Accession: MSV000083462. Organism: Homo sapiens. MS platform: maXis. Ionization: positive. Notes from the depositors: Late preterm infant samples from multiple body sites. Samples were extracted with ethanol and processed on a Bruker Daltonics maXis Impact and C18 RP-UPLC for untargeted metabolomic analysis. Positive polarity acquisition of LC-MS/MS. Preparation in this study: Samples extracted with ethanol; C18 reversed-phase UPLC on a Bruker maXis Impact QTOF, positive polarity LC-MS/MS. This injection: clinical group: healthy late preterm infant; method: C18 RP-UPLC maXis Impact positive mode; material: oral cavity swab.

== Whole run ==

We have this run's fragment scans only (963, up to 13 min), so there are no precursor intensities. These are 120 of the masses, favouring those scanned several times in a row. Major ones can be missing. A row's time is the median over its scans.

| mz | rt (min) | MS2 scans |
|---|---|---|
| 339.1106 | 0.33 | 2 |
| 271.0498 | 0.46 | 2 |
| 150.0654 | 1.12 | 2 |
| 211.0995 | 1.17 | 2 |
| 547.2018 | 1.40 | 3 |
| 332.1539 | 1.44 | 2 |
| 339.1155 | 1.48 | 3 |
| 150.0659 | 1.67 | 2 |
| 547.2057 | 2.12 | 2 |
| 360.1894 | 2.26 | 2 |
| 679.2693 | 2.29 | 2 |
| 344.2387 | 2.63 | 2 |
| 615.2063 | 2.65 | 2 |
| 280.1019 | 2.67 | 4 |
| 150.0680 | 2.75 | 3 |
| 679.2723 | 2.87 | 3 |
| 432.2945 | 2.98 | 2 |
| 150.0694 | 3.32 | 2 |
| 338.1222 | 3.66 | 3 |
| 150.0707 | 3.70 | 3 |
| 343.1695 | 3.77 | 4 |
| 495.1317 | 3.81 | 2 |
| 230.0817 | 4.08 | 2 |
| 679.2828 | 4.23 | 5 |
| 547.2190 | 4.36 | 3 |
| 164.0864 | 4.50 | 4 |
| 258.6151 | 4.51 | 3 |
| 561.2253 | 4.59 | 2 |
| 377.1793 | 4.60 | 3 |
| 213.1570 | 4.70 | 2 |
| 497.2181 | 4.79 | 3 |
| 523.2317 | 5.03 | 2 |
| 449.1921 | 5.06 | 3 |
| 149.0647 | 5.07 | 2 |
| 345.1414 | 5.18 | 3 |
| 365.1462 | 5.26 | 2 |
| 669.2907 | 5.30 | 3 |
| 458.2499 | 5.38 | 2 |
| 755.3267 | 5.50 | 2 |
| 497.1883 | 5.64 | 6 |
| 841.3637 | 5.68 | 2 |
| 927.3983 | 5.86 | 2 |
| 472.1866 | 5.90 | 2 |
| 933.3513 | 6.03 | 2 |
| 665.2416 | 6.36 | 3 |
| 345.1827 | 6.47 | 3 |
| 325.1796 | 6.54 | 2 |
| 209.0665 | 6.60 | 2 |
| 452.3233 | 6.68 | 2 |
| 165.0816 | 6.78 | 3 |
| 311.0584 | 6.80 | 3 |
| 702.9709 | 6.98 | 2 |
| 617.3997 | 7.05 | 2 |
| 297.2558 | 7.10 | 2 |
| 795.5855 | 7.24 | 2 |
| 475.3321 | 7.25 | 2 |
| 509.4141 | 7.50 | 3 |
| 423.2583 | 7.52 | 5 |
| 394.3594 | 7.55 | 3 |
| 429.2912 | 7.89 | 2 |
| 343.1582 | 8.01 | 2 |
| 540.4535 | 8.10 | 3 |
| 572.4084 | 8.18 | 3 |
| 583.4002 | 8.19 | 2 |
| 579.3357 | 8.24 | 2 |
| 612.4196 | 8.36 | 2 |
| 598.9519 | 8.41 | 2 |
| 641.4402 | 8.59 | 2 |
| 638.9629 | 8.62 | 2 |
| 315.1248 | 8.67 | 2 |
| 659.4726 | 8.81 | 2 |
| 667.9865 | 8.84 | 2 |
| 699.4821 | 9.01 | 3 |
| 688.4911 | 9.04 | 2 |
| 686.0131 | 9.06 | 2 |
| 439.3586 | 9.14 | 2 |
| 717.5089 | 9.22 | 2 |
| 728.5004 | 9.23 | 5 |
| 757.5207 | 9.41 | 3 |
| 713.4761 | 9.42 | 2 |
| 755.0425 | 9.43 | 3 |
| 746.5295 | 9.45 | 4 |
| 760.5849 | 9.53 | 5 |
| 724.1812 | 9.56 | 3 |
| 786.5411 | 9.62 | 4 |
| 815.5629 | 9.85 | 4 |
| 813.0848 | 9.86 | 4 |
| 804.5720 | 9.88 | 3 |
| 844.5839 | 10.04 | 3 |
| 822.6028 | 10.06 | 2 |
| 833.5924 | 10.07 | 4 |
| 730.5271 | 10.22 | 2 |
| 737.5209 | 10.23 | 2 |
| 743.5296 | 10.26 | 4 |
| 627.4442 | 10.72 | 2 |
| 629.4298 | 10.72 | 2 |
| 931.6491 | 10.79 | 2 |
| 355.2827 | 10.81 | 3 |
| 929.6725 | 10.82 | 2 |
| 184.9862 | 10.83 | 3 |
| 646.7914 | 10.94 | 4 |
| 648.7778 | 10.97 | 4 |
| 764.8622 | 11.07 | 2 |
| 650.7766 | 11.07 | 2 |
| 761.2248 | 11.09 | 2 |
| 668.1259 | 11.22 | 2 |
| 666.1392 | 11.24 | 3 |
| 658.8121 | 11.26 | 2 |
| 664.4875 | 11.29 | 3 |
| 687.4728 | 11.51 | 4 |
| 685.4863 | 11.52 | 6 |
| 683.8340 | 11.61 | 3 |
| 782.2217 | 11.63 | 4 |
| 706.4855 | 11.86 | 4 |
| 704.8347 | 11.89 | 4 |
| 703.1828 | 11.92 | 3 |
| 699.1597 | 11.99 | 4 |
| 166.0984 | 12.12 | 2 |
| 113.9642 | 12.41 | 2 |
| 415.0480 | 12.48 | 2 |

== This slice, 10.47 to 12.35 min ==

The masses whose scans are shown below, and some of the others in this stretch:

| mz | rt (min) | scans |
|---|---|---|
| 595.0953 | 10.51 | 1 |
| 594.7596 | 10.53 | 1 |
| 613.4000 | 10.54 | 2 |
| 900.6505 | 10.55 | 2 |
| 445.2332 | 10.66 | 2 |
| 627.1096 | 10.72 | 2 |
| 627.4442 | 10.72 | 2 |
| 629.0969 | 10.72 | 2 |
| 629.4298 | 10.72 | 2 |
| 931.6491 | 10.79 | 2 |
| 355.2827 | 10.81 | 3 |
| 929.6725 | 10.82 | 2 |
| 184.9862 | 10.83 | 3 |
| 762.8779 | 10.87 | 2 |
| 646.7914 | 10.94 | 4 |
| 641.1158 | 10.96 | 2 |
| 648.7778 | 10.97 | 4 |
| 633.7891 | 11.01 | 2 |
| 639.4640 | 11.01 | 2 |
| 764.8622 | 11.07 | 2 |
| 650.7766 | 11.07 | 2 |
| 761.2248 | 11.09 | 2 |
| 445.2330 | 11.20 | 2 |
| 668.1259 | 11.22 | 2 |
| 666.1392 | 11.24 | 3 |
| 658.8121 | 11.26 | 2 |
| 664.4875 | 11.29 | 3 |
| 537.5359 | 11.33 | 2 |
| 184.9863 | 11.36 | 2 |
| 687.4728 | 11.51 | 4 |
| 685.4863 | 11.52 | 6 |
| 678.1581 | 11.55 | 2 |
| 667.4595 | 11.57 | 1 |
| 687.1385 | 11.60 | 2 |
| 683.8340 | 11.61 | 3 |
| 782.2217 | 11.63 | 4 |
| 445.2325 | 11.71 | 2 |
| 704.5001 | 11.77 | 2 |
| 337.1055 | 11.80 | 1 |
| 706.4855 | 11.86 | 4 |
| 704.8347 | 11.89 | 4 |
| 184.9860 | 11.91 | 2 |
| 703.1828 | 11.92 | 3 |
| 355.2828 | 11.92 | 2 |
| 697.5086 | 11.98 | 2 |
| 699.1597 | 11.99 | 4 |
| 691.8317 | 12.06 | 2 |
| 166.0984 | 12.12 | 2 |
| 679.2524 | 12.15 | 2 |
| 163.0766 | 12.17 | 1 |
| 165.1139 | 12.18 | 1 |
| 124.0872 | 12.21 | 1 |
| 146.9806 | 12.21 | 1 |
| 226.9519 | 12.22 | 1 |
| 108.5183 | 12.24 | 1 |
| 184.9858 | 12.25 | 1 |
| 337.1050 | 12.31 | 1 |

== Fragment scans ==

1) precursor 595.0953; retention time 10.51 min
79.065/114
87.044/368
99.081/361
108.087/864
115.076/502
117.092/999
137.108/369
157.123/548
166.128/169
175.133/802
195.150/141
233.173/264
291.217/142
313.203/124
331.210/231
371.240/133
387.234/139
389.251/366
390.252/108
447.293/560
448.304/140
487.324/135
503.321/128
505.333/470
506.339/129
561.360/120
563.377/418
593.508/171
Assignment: Small ions: 87.044 C4H7O2+.

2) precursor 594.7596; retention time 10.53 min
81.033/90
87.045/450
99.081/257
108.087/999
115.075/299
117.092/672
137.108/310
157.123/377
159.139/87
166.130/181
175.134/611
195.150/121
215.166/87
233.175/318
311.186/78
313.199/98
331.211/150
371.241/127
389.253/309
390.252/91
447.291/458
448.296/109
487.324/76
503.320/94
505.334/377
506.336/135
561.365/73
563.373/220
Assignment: Small ions: 137.108 C8H13N2+, 87.045 C4H7O2+.

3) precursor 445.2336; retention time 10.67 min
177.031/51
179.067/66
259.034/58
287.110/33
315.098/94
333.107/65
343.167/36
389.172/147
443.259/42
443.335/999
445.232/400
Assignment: Tentative composition C20H39NaO7P+. Much of the strong signal is not assigned to this ion.

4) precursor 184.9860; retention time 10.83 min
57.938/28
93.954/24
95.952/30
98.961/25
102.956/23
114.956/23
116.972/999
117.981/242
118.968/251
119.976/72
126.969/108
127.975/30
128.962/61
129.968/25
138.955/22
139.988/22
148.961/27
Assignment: Reads as inorganic or metal-containing ion. Confidence 0.80.

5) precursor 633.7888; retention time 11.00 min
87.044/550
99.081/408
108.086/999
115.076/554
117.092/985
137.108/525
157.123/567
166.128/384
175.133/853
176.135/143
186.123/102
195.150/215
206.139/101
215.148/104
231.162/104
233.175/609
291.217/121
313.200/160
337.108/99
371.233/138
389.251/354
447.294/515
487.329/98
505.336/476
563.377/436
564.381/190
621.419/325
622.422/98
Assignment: Small ions: 87.044 C4H7O2+.

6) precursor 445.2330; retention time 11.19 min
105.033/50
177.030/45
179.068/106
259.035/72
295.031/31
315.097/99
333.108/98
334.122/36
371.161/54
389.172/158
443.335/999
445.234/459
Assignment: Tentative composition C20H39NaO7P+. Much of the strong signal is not assigned to this ion.

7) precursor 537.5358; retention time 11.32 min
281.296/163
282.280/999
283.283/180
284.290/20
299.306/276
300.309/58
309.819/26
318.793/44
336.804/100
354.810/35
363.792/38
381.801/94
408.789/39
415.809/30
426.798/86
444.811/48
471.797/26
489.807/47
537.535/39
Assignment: [M+H]+ of C34H68N2O2; a weak lead is N-[2-(hexadecanoylamino)ethyl]hexadecanamide, CCCCCCCCCCCCCCCC(=O)NCCNC(=O)CCCCCCCCCCCCCCC or something close to it. Confidence 0.53. Class: Fatty Acyls. This scan alone may not settle the call.
Annotated peaks:
- m/z 281.296 C18H37N2+
- m/z 282.280 C18H36NO+
- m/z 299.306 C18H39N2O+
- m/z 537.535 C34H69N2O2+ (precursor)

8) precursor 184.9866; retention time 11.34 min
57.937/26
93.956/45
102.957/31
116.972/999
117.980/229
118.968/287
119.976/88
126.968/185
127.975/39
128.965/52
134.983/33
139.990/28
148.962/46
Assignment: Reads as inorganic or metal-containing ion. Confidence 0.80.

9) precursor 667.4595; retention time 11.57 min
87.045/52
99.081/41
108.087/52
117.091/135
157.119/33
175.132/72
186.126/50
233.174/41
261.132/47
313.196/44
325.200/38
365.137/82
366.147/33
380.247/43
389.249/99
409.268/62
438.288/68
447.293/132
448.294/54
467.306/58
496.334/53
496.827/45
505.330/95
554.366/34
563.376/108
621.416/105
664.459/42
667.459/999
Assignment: Mass differences fit C2H6O to 621.416. Small ions: 87.045 C4H7O2+.

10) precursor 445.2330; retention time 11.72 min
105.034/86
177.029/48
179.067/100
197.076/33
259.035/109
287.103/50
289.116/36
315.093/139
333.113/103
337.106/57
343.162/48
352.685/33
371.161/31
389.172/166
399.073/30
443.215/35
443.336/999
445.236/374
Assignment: Tentative composition C20H39NaO7P+. Much of the strong signal is not assigned to this ion.

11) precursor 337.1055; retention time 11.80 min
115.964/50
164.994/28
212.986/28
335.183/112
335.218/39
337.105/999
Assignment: Tentative composition C27H13+. Possibly formed in the source.

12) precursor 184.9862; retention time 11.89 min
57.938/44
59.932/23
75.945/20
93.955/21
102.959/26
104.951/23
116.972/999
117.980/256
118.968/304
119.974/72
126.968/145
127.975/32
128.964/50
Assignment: Reads as inorganic or metal-containing ion. Confidence 0.80.

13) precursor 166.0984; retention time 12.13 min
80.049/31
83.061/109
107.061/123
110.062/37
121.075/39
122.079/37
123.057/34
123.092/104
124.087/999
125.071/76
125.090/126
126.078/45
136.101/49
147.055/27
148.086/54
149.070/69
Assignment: Likely formula C8H11N3O ([M+H]+, ion C8H12N3O+). Confidence 0.96.
Annotated peaks:
- m/z 83.061 C4H7N2+ (loss of C4H5NO)
- m/z 107.061 C6H7N2+ (loss of C2H5NO)
- m/z 123.092 C7H11N2+ (loss of HNCO)
- m/z 124.087 C6H10N3+ (loss of C2H2O)
- m/z 125.071 C6H9N2O+ (loss of C2H3N)
- m/z 148.086 C8H10N3+ (loss of H2O)
- m/z 149.070 C8H9N2O+ (loss of NH3)

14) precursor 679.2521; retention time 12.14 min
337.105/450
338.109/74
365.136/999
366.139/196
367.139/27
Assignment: Ranked ion formulas (unconfirmed): C40H39O10+ 0.15.

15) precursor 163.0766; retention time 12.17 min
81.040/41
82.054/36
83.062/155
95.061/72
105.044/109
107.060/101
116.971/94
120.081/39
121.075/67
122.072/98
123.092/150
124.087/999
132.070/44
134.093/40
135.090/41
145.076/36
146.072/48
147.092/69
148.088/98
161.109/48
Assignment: Tentative composition C10H11O2+. Much of the strong signal is not assigned to this ion.

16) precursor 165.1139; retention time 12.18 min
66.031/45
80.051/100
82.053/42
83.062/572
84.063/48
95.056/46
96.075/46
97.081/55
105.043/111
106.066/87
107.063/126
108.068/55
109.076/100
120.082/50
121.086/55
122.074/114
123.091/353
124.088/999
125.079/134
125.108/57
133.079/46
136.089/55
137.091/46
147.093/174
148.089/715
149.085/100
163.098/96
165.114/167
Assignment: Tentative composition C8H13N4+. Confidence 0.81.
Annotated peaks:
- m/z 80.051 C5H6N+ (loss of C3H7N3)
- m/z 83.062 C4H7N2+ (loss of C4H6N2)
- m/z 106.066 C7H8N+ (loss of CH5N3)
- m/z 109.076 C6H9N2+ (loss of C2H4N2)
- m/z 123.091 C7H11N2+ (loss of CH2N2)
- m/z 124.088 C6H10N3+ (loss of C2H3N)
- m/z 125.108 C7H13N2+ (loss of CN2)
- m/z 148.089 C8H10N3+ (loss of NH3)
- m/z 165.114 C8H13N4+ (precursor)

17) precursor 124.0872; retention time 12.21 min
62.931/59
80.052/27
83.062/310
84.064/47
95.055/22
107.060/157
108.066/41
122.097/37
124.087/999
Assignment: Composition C6H10N3+; not identified further. Confidence 1.00. Class: Diazines.
Annotated peaks:
- m/z 83.062 C4H7N2+ (loss of C2H3N)
- m/z 107.060 C6H7N2+ (loss of NH3)
- m/z 124.087 C6H10N3+ (precursor)

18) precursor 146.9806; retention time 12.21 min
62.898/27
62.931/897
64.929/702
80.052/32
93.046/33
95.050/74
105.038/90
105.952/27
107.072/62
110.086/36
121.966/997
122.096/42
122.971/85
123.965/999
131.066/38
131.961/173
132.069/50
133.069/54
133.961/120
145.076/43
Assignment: Reads as inorganic or metal-containing ion. Confidence 0.80.

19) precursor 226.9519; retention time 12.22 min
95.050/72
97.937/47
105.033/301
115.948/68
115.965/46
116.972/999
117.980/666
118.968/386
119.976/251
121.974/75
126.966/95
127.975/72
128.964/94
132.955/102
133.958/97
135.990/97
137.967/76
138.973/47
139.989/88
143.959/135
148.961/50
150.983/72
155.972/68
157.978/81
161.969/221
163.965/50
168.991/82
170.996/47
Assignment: Reads as salt cluster ion. Confidence 0.80.

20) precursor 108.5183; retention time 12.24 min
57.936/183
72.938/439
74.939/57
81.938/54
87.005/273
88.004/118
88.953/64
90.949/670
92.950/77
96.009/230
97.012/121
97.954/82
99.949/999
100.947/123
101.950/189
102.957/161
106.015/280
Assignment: Reads as inorganic or metal-containing ion. This scan alone may not settle the call. Confidence 0.78.

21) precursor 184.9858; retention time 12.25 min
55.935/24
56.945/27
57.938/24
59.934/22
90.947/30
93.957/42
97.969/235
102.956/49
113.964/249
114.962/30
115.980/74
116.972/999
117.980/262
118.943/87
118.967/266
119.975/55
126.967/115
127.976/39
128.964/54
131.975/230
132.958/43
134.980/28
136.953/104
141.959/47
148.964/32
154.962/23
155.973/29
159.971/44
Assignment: Reads as inorganic or metal-containing ion. Confidence 0.80.

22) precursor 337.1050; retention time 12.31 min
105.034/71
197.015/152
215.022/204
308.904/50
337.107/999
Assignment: Tentative composition C18H18NaO5+. This scan alone may not settle the call.

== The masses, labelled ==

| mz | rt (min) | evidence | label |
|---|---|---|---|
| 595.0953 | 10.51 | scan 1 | unassigned |
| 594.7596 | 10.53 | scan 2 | unassigned |
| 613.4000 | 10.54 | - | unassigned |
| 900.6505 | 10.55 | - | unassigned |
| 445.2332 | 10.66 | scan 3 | tentatively C20H39NaO7P+ (the spectrum may be mixed) |
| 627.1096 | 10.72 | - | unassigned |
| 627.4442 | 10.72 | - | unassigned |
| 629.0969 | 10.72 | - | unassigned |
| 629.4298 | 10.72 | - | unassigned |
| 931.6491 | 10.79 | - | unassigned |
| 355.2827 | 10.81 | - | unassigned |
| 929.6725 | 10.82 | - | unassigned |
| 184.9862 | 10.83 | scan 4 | probably an inorganic or metal-containing ion |
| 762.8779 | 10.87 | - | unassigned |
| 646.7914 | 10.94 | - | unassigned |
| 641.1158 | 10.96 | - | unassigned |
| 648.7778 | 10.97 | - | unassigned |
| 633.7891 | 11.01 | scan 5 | unassigned |
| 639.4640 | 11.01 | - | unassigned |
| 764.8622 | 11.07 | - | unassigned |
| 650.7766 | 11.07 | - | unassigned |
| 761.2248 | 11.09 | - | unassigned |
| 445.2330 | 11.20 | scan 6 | tentatively C20H39NaO7P+ (the spectrum may be mixed) |
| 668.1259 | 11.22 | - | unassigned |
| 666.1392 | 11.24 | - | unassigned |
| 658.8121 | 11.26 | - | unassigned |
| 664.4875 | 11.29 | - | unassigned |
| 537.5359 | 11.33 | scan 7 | tentatively N-[2-(hexadecanoylamino)ethyl]hexadecanamide or an isomer, C34H68N2O2 [M+H]+, usually a lab contaminant |
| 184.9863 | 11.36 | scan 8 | probably an inorganic or metal-containing ion |
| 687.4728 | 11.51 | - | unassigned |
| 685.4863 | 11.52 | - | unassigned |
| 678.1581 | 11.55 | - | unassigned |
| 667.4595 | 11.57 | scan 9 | unassigned |
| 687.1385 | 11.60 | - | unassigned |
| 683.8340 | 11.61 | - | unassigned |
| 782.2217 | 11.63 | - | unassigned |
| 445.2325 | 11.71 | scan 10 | tentatively C20H39NaO7P+ (the spectrum may be mixed) |
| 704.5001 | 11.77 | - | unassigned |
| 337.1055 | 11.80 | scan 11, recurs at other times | tentatively C27H13+ (perhaps background, or a peak's tail) |
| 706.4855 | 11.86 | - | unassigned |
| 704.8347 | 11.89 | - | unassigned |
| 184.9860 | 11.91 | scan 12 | probably an inorganic or metal-containing ion |
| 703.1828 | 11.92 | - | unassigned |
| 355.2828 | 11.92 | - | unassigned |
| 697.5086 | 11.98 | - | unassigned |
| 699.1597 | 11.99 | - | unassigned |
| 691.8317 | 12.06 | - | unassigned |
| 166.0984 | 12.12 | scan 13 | probably C8H11N3O [M+H]+ |
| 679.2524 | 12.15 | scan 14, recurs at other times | unassigned (perhaps background, or a peak's tail) |
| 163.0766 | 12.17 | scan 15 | tentatively C10H11O2+ (the spectrum may be mixed) |
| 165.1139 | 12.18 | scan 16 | tentatively C8H13N4+ |
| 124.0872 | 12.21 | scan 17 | C6H10N3+ |
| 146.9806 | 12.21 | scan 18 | probably an inorganic or metal-containing ion |
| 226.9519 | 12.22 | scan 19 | probably a salt cluster ion |
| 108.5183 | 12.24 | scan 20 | probably an inorganic or metal-containing ion |
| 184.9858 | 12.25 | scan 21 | probably an inorganic or metal-containing ion |
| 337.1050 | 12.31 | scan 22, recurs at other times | tentatively C18H18NaO5+ (perhaps background, or a peak's tail) |